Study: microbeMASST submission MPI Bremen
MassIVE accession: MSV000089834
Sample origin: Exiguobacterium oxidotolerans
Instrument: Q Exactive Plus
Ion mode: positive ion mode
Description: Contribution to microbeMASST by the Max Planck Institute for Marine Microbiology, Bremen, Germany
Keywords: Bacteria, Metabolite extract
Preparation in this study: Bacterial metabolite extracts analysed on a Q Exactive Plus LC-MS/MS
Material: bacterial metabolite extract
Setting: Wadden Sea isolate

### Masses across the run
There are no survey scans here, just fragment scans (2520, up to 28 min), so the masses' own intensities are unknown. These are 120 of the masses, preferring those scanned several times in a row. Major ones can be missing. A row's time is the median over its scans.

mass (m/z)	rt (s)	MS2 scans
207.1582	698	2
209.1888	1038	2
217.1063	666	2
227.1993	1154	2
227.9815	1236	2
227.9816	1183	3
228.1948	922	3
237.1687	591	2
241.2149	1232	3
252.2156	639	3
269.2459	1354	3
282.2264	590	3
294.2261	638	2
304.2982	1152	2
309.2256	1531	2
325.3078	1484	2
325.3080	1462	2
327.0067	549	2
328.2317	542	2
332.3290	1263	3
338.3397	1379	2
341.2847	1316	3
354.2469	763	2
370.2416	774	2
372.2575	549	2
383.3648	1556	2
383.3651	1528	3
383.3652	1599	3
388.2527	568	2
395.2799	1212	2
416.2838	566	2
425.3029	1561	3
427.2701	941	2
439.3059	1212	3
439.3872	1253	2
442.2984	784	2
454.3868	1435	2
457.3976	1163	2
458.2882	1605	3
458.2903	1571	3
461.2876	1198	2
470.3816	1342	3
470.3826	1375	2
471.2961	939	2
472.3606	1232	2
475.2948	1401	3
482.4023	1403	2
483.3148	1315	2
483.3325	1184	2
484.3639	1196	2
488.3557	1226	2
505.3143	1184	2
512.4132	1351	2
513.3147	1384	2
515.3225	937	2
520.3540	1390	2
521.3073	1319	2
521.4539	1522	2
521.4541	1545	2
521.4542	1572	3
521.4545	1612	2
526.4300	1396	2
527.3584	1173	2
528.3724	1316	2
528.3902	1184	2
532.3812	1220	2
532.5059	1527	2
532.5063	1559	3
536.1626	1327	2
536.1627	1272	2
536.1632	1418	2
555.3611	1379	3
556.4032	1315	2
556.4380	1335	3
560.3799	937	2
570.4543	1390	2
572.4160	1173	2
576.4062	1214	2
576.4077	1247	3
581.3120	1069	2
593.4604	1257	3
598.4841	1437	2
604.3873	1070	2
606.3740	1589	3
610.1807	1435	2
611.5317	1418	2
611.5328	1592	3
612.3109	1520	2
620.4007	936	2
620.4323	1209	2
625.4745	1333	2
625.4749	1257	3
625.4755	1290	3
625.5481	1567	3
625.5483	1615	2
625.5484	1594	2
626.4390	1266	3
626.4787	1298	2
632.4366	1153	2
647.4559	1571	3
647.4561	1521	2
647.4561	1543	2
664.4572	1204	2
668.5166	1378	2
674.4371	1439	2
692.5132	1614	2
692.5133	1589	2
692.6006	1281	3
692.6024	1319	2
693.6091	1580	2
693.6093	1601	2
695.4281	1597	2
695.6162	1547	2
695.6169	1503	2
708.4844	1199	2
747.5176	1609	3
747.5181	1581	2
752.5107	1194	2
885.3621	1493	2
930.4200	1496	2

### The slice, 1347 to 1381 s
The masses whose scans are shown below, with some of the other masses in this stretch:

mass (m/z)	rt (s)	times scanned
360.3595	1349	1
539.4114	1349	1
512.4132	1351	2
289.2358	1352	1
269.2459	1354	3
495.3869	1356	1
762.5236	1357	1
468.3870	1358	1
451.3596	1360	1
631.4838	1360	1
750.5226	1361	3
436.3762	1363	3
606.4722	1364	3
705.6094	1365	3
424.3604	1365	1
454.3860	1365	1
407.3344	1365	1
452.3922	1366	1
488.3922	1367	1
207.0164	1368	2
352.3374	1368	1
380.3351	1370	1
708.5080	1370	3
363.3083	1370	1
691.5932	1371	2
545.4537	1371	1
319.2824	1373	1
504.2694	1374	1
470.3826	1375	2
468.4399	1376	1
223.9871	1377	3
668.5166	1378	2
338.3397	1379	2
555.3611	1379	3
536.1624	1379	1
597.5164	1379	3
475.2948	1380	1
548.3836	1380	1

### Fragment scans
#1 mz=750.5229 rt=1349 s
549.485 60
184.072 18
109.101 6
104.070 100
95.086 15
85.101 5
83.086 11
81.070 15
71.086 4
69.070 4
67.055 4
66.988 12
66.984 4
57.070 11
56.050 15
Tentatively the lipid PS 33:0 (C39H76NO10P, [M+H]+).
Fragment ions:
56.050 C3H6N+
57.070 C4H9+
67.055 C5H7+
69.070 C5H9+
71.086 C5H11+
81.070 C6H9+
83.086 C6H11+
85.101 C6H13+
95.086 C7H11+
104.070 C4H10NO2+
109.101 C8H13+
549.485 C35H65O4+

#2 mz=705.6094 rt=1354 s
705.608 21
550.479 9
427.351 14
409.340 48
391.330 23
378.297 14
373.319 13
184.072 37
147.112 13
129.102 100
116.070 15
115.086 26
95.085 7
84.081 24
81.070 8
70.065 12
By mass alone: 147.112 C6H15N2O2+, 129.102 C6H13N2O+, 116.070 C5H10NO2+, 115.086 C5H11N2O+, 95.085 C7H11+, 84.081 C5H10N+, 81.070 C6H9+, 70.065 C4H8N+. Possible markers: 84.081 (lysine or pipecolate immonium). No formula scored well. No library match.

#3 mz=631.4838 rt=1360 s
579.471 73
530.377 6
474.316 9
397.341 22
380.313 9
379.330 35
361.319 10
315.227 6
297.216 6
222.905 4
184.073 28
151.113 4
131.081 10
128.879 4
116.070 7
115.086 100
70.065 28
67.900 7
By mass alone: 131.081 C5H11N2O2+, 116.070 C5H10NO2+, 115.086 C5H11N2O+, 70.065 C4H8N+. Possible markers: 70.065 (proline immonium). No formula scored well. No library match.

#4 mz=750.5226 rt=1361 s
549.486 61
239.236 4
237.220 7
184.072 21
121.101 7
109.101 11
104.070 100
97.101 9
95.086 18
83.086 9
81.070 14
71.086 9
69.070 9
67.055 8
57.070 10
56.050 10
Tentatively the lipid PS 33:0 (C39H76NO10P, [M+H]+).
Fragment ions:
56.050 C3H6N+
57.070 C4H9+
67.055 C5H7+
69.070 C5H9+
71.086 C5H11+
81.070 C6H9+
83.086 C6H11+
95.086 C7H11+
97.101 C7H13+
104.070 C4H10NO2+
109.101 C8H13+
121.101 C9H13+
184.072 C5H15NO4P+
237.220 C16H29O+
239.236 C16H31O+
549.486 C35H65O4+

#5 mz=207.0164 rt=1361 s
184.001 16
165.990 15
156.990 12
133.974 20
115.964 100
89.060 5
Likely inorganic or metal-containing ion.

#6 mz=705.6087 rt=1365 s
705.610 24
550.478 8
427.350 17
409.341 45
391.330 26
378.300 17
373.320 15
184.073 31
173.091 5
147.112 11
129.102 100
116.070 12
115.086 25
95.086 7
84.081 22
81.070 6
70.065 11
By mass alone: 147.112 C6H15N2O2+, 129.102 C6H13N2O+, 116.070 C5H10NO2+, 115.086 C5H11N2O+, 95.086 C7H11+, 84.081 C5H10N+, 81.070 C6H9+, 70.065 C4H8N+. Possible markers: 84.081 (lysine or pipecolate immonium). No formula scored well. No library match.

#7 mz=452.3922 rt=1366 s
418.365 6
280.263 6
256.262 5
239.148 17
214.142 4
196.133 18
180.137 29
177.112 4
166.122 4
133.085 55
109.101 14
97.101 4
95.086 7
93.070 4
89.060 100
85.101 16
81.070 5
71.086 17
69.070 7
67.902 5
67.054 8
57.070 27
Composition C24H54NO6+; not identified further.
Fragment ions:
57.070 C4H9+
67.054 C5H7+
69.070 C5H9+
71.086 C5H11+
81.070 C6H9+
85.101 C6H13+
93.070 C7H9+
95.086 C7H11+
97.101 C7H13+
109.101 C8H13+
166.122 C10H16NO+
180.137 C11H18NO+
196.133 C11H18NO2+
239.148 C10H23O6+

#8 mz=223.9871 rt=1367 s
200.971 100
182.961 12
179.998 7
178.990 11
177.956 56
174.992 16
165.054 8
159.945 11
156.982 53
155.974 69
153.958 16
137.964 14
Likely inorganic or metal-containing ion.

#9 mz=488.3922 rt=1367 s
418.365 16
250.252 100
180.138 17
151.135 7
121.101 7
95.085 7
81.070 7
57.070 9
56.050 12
Tentative composition C27H54NO6+. This spectrum alone may not be enough to confirm it.
Fragment ions:
57.070 C4H9+
81.070 C6H9+
95.085 C7H11+
121.101 C9H13+
180.138 C11H18NO+
250.252 C17H32N+

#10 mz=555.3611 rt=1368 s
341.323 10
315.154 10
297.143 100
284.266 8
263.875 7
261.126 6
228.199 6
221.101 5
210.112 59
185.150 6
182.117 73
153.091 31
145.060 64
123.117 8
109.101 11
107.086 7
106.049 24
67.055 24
C29H51N2O8+; most likely C29H50N2O8 as [M+H]+. No structure assigned.
Fragment ions:
67.055 C5H7+
106.049 C3H8NO3+
107.086 C8H11+
109.101 C8H13+
123.117 C9H15+
145.060 C5H9N2O3+
153.091 C9H13O2+
182.117 C10H16NO2+
210.112 C11H16NO3+
221.101 C9H17O6+
261.126 C19H17O+
297.143 C14H21N2O5+
315.154 C14H23N2O6+

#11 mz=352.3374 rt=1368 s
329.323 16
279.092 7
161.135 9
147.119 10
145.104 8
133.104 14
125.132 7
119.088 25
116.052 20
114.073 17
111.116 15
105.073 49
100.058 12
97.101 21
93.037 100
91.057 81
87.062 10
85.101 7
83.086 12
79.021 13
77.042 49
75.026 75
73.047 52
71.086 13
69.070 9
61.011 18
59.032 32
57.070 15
By mass alone: 125.132 C9H17+, 111.116 C8H15+, 97.101 C7H13+, 85.101 C6H13+, 83.086 C6H11+, 71.086 C5H11+, 69.070 C5H9+. No formula scored well. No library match.

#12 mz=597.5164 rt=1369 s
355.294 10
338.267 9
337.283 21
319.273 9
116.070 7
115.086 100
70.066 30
C35H69N2O5+; most likely C35H68N2O5 as [M+H]+. No structure assigned.
Possible structures for C35H68N2O5 [M+H]+ (probability):
10% CCCCCCCCCCCCC(CC(=O)NC(CCCN)C(=O)O)OC(=O)CCCCCCCCCCCC(C)C (in silico)
5% CC(C)CCCCCCCCCCCC(=O)OC(CCCCCCCCCC(C)C)CC(=O)NC(CCCN)C(=O)O (in silico)
3% CCCCCCCCCCCCCCC(=O)OC(CCCCCCC)CCCCCCC(=O)NC(CCCN)C(=O)O
3% 5-amino-2-(9-undecanoyloxynonadecanoylamino)pentanoic acid, CCCCCCCCCCC(=O)OC(CCCCCCCCCC)CCCCCCCC(=O)NC(CCCN)C(=O)O
79% other
Fragment ions:
70.066 C4H8N+
115.086 C5H11N2O+
116.070 C5H10NO2+
319.273 C20H35N2O+
337.283 C20H37N2O2+
338.267 C20H36NO3+
355.294 C20H39N2O3+

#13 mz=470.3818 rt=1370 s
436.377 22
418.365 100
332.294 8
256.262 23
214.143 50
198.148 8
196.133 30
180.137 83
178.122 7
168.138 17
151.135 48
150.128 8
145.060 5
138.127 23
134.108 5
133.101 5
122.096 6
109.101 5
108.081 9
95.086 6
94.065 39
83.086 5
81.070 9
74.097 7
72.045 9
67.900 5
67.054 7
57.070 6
Tentative composition C27H52NO5+.
Fragment ions:
57.070 C4H9+
67.054 C5H7+
72.045 C3H6NO+
74.097 C4H12N+
81.070 C6H9+
83.086 C6H11+
94.065 C6H8N+
95.086 C7H11+
108.081 C7H10N+
109.101 C8H13+
122.096 C8H12N+
133.101 C10H13+
138.127 C9H16N+
150.128 C10H16N+
168.138 C10H18NO+
178.122 C11H16NO+
180.137 C11H18NO+
196.133 C11H18NO2+
198.148 C11H20NO2+
214.143 C11H20NO3+

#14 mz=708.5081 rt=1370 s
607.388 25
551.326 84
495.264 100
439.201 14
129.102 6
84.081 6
By mass alone: 129.102 C6H13N2O+, 84.081 C5H10N+. No formula scored well. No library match.

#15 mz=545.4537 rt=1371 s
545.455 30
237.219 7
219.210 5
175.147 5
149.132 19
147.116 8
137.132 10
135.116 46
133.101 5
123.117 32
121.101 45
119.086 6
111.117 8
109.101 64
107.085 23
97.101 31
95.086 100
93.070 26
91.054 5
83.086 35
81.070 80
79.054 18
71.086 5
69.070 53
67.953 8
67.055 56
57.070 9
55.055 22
Tentative composition C35H61O4+.
Fragment ions:
55.055 C4H7+
57.070 C4H9+
67.055 C5H7+
69.070 C5H9+
71.086 C5H11+
79.054 C6H7+
81.070 C6H9+
83.086 C6H11+
91.054 C7H7+
93.070 C7H9+
95.086 C7H11+
97.101 C7H13+
107.085 C8H11+
109.101 C8H13+
111.117 C8H15+
119.086 C9H11+
121.101 C9H13+
123.117 C9H15+
133.101 C10H13+
135.116 C10H15+
137.132 C10H17+
147.116 C11H15+
149.132 C11H17+
175.147 C13H19+
219.210 C16H27+
545.455 C35H61O4+ (precursor)

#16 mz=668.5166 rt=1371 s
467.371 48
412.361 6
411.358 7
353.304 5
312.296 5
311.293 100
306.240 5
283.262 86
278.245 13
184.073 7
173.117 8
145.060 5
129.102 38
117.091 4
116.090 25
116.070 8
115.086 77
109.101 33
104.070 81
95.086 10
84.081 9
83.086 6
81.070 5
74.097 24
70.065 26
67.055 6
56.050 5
Tentative composition C37H70N3O7+. This ion alone may not settle the call.
Fragment ions:
56.050 C3H6N+
67.055 C5H7+
70.065 C4H8N+
74.097 C4H12N+
81.070 C6H9+
83.086 C6H11+
84.081 C5H10N+
95.086 C7H11+
104.070 C4H10NO2+
109.101 C8H13+
115.086 C5H11N2O+
116.070 C5H10NO2+
129.102 C6H13N2O+
145.060 C5H9N2O3+
173.117 C9H17O3+
353.304 C22H41O3+
411.358 C24H47N2O3+

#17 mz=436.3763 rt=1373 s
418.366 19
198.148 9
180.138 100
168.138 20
Tentative composition C27H50NO3+.
Fragment ions:
168.138 C10H18NO+
180.138 C11H18NO+
198.148 C11H20NO2+
418.366 C27H48NO2+ (loss of H2O)

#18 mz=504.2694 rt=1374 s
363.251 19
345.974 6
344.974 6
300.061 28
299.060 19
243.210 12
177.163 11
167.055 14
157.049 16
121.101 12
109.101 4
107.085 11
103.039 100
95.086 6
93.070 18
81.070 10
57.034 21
Tentative composition C24H43NO8P+.
Fragment ions:
57.034 C3H5O+
81.070 C6H9+
93.070 C7H9+
95.086 C7H11+
103.039 C4H7O3+
107.085 C8H11+
109.101 C8H13+
121.101 C9H13+
157.049 C7H9O4+
177.163 C13H21+
243.210 C18H27+

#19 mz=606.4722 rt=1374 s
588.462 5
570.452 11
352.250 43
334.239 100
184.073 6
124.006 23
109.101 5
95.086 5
C33H68NO6S+; most likely C33H67NO6S as [M+H]+. No structure assigned.
Possible structures for C33H67NO6S [M+H]+ (probability):
7% CC(C)CCCCCCCCCCCC(O)C(=O)NC(CS(=O)(=O)O)C(O)CCCCCCCCCCCC(C)C (in silico)
4% CCCCCCCCCCCCCCC(O)C(=O)NC(CS(=O)(=O)O)C(O)CCCCCCCCCCCCCC
89% other
Fragment ions:
95.086 C7H11+
109.101 C8H13+
124.006 C2H6NO3S+
334.239 C17H36NO3S+
352.250 C17H38NO4S+
570.452 C33H64NO4S+ (loss of 2 H2O)
588.462 C33H66NO5S+ (loss of H2O)

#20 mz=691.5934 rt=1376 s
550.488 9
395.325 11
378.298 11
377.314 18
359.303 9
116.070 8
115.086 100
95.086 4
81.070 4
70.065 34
[M+H]+ of C42H78N2O5; a weak lead is CCCCCC=CCC=CCCCCCCCCCC(=O)OC(CCCCCCCC)CCCCCCCC(=O)NC(CCCN)C(=O)O or something close to it.
Fragment ions:
70.065 C4H8N+
81.070 C6H9+
95.086 C7H11+
115.086 C5H11N2O+
116.070 C5H10NO2+
377.314 C23H41N2O2+
378.298 C23H40NO3+
395.325 C23H43N2O3+

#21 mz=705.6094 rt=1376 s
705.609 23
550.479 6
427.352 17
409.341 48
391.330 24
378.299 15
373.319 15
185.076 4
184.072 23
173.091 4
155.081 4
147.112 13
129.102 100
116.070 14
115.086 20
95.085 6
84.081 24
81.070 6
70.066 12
C43H81N2O5+; most likely C43H80N2O5 as [M+H]+. No structure assigned.
Fragment ions:
70.066 C4H8N+
81.070 C6H9+
84.081 C5H10N+
95.085 C7H11+
115.086 C5H11N2O+
116.070 C5H10NO2+
129.102 C6H13N2O+
147.112 C6H15N2O2+
155.081 C7H11N2O2+
173.091 C7H13N2O3+
378.299 C23H40NO3+
391.330 C24H43N2O2+
409.341 C24H45N2O3+
427.352 C24H47N2O4+
705.609 C43H81N2O5+ (precursor)

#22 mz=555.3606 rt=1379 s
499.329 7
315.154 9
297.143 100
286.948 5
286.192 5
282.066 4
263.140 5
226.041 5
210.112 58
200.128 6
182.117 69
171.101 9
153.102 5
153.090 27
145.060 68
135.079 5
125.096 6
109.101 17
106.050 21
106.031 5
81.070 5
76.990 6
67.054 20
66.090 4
C29H51N2O8+; most likely C29H50N2O8 as [M+H]+. No structure assigned.
Fragment ions:
67.054 C5H7+
81.070 C6H9+
106.050 C3H8NO3+
109.101 C8H13+
125.096 C8H13O+
135.079 C9H11O+
145.060 C5H9N2O3+
153.090 C9H13O2+
153.102 C8H13N2O+
171.101 C9H15O3+
182.117 C10H16NO2+
200.128 C10H18NO3+
210.112 C11H16NO3+
297.143 C14H21N2O5+
315.154 C14H23N2O6+

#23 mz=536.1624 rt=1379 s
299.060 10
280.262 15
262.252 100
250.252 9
Likely siloxane background ion. A better scan would help confirm this.

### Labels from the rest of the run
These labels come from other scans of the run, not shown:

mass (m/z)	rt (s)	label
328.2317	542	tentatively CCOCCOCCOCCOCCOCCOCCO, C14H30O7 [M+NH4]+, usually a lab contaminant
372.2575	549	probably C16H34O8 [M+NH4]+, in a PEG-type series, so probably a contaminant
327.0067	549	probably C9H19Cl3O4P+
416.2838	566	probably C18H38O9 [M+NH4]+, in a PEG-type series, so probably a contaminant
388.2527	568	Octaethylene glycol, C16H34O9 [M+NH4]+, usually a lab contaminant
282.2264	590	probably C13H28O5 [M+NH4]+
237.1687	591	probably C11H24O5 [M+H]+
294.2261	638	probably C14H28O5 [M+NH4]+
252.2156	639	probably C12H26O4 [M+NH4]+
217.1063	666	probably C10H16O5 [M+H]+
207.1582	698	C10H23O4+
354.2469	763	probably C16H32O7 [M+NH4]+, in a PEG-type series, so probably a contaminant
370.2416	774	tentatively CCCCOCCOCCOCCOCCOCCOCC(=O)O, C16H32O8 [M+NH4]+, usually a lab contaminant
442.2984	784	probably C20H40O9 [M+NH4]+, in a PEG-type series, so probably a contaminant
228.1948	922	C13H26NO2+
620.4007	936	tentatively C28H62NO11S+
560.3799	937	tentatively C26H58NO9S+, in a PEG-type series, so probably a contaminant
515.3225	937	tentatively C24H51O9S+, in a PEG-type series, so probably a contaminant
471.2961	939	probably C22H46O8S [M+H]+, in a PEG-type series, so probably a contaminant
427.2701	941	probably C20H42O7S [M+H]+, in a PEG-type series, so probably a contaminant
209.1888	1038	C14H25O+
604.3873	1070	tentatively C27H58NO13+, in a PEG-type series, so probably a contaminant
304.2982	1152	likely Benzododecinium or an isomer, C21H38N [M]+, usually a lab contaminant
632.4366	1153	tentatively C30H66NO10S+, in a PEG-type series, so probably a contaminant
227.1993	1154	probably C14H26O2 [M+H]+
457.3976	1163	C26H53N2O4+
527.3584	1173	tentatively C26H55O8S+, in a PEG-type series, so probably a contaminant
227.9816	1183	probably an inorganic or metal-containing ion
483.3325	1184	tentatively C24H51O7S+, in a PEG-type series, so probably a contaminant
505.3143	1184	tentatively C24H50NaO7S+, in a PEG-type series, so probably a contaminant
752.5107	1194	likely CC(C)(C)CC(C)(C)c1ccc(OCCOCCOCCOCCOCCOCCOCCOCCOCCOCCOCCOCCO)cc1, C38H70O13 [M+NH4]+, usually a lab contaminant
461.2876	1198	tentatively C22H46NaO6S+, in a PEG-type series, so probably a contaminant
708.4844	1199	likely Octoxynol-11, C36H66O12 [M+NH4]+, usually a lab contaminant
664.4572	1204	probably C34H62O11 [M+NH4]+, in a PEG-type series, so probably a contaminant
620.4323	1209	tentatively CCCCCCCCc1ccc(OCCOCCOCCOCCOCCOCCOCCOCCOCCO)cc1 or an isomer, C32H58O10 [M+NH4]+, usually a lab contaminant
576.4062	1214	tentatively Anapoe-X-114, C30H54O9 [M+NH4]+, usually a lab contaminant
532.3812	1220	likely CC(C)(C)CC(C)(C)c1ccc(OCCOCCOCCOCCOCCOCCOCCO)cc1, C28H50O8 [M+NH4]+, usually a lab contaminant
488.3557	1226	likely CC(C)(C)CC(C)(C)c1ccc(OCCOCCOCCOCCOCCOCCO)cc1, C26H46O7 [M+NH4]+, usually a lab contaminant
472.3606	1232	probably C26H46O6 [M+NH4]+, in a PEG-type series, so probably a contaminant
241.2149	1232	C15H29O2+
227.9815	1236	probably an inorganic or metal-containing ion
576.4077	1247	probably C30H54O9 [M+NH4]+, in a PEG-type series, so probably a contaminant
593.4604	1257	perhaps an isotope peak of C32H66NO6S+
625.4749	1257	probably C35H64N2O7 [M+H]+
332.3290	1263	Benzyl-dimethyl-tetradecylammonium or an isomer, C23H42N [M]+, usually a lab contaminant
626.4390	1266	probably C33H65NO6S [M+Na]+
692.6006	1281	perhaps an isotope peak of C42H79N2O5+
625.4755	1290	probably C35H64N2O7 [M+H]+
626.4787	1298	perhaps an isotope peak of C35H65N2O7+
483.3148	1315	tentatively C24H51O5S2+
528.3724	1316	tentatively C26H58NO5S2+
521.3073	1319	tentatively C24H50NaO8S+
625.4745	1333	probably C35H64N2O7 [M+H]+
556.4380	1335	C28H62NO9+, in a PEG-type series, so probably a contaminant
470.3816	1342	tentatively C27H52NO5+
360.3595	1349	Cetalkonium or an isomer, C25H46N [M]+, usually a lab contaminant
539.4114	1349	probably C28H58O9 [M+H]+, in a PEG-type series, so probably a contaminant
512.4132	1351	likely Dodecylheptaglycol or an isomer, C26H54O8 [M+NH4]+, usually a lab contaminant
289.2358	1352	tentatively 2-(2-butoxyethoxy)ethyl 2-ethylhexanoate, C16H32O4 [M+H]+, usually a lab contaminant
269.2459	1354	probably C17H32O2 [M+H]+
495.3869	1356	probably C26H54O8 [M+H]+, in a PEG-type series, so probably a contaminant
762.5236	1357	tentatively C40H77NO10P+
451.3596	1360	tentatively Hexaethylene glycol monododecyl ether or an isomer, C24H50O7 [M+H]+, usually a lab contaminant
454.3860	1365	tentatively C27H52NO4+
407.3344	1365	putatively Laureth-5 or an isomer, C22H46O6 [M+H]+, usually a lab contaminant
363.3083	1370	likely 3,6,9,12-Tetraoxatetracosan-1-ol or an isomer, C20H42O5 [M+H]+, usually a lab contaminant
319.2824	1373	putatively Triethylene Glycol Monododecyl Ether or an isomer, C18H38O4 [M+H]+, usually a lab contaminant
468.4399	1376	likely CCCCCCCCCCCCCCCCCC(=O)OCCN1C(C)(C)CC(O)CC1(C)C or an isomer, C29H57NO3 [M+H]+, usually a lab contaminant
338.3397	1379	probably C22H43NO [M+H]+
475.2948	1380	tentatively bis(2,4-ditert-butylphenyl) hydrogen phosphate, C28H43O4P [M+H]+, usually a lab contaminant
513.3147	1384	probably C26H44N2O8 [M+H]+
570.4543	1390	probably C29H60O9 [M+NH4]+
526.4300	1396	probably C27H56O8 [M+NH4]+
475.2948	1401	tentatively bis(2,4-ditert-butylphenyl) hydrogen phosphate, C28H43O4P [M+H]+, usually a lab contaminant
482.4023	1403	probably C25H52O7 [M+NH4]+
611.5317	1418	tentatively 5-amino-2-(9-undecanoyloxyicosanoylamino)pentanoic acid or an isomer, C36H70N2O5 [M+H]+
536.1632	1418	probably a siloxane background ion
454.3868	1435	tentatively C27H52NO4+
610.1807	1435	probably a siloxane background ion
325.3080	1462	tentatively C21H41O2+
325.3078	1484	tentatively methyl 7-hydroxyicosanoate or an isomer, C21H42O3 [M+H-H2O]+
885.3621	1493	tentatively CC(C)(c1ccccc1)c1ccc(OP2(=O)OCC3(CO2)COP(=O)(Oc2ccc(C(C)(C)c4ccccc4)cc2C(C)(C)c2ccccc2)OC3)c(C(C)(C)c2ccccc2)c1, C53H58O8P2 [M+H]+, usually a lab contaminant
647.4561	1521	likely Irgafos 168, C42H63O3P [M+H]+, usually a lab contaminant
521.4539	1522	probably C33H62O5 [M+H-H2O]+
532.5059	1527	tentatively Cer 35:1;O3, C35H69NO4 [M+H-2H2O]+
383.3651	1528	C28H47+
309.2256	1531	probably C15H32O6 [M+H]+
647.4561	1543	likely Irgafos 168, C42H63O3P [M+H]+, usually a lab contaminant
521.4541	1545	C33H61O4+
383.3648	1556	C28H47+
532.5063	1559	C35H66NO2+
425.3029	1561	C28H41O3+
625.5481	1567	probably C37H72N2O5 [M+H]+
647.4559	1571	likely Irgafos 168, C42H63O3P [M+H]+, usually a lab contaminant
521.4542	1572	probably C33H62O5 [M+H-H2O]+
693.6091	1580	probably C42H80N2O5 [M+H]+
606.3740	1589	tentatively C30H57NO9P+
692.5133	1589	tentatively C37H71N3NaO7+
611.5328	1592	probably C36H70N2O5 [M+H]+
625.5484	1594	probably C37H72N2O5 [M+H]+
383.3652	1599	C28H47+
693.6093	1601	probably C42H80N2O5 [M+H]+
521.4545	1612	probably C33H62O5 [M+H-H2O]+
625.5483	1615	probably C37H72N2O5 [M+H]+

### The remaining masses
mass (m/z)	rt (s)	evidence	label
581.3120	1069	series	probably an ethoxylated polymer, in a series 44.026 Da apart in neutral mass
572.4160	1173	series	probably an ethoxylated polymer, in a series 44.026 Da apart in neutral mass
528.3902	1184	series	probably an ethoxylated polymer, in a series 44.026 Da apart in neutral mass
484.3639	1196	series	probably an ethoxylated polymer, in a series 44.026 Da apart in neutral mass
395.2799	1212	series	probably an ethoxylated polymer, in a series 44.026 Da apart in neutral mass
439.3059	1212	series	probably an ethoxylated polymer, in a series 44.026 Da apart in neutral mass
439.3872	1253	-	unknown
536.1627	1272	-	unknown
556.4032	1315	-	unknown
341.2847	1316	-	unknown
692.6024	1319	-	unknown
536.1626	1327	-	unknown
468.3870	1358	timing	probably [M+NH4]+ of the molecule that gives 451.3596 (tentatively Hexaethylene glycol monododecyl ether or an isomer), usually a lab contaminant
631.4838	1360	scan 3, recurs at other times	unknown (perhaps background, or a peak's tail)
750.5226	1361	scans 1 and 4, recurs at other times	tentatively PS 33:0, C39H76NO10P [M+H]+ (perhaps background, or a peak's tail)
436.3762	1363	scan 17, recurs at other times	tentatively C27H50NO3+ (perhaps background, or a peak's tail)
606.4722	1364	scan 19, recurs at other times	probably C33H67NO6S [M+H]+ (perhaps background, or a peak's tail)
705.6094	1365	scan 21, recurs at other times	probably C43H80N2O5 [M+H]+ (perhaps background, or a peak's tail)
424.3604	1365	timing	probably [M+NH4]+ of the molecule that gives 407.3344 (putatively Laureth-5 or an isomer), usually a lab contaminant
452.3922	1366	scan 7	C24H54NO6+
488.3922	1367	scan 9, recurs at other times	tentatively C27H54NO6+ (perhaps background, or a peak's tail)
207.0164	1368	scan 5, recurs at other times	probably an inorganic or metal-containing ion (perhaps background, or a peak's tail)
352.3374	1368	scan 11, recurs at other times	unknown (perhaps background, or a peak's tail)
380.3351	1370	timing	probably [M+NH4]+ of the molecule that gives 363.3083 (likely 3,6,9,12-Tetraoxatetracosan-1-ol or an isomer), usually a lab contaminant
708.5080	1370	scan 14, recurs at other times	unknown (perhaps background, or a peak's tail)
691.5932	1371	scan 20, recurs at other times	tentatively CCCCCC=CCC=CCCCCCCCCCC(=O)OC(CCCCCCCC)CCCCCCCC(=O)NC(CCCN)C(=O)O or an isomer, C42H78N2O5 [M+H]+ (perhaps background, or a peak's tail)
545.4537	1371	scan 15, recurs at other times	tentatively C35H61O4+ (perhaps background, or a peak's tail)
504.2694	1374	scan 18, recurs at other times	tentatively C24H43NO8P+ (perhaps background, or a peak's tail)
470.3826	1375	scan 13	tentatively C27H52NO5+
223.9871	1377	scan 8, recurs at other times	probably an inorganic or metal-containing ion (perhaps background, or a peak's tail)
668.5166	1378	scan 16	tentatively C37H70N3O7+
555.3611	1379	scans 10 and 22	probably C29H50N2O8 [M+H]+
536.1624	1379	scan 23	probably a siloxane background ion
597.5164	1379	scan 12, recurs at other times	probably C35H68N2O5 [M+H]+ (perhaps background, or a peak's tail)
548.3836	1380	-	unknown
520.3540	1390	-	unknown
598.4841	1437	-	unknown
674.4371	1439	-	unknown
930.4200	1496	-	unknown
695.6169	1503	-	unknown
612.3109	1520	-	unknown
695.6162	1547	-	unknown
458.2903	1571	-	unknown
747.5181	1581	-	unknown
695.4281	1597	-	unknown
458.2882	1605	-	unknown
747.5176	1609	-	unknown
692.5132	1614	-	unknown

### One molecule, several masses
- At 1360 s, 2 masses probably come from one molecule, tentatively Hexaethylene glycol monododecyl ether or an isomer (C24H50O7), usually a lab contaminant: 451.3596 [M+H]+ and 468.3870 [M+NH4]+.
- At 1365 s, 2 masses probably come from one molecule, putatively Laureth-5 or an isomer (C22H46O6), usually a lab contaminant: 407.3344 [M+H]+ and 424.3604 [M+NH4]+.
- At 1370 s, 2 masses probably come from one molecule, likely 3,6,9,12-Tetraoxatetracosan-1-ol or an isomer (C20H42O5), usually a lab contaminant: 363.3083 [M+H]+ and 380.3351 [M+NH4]+.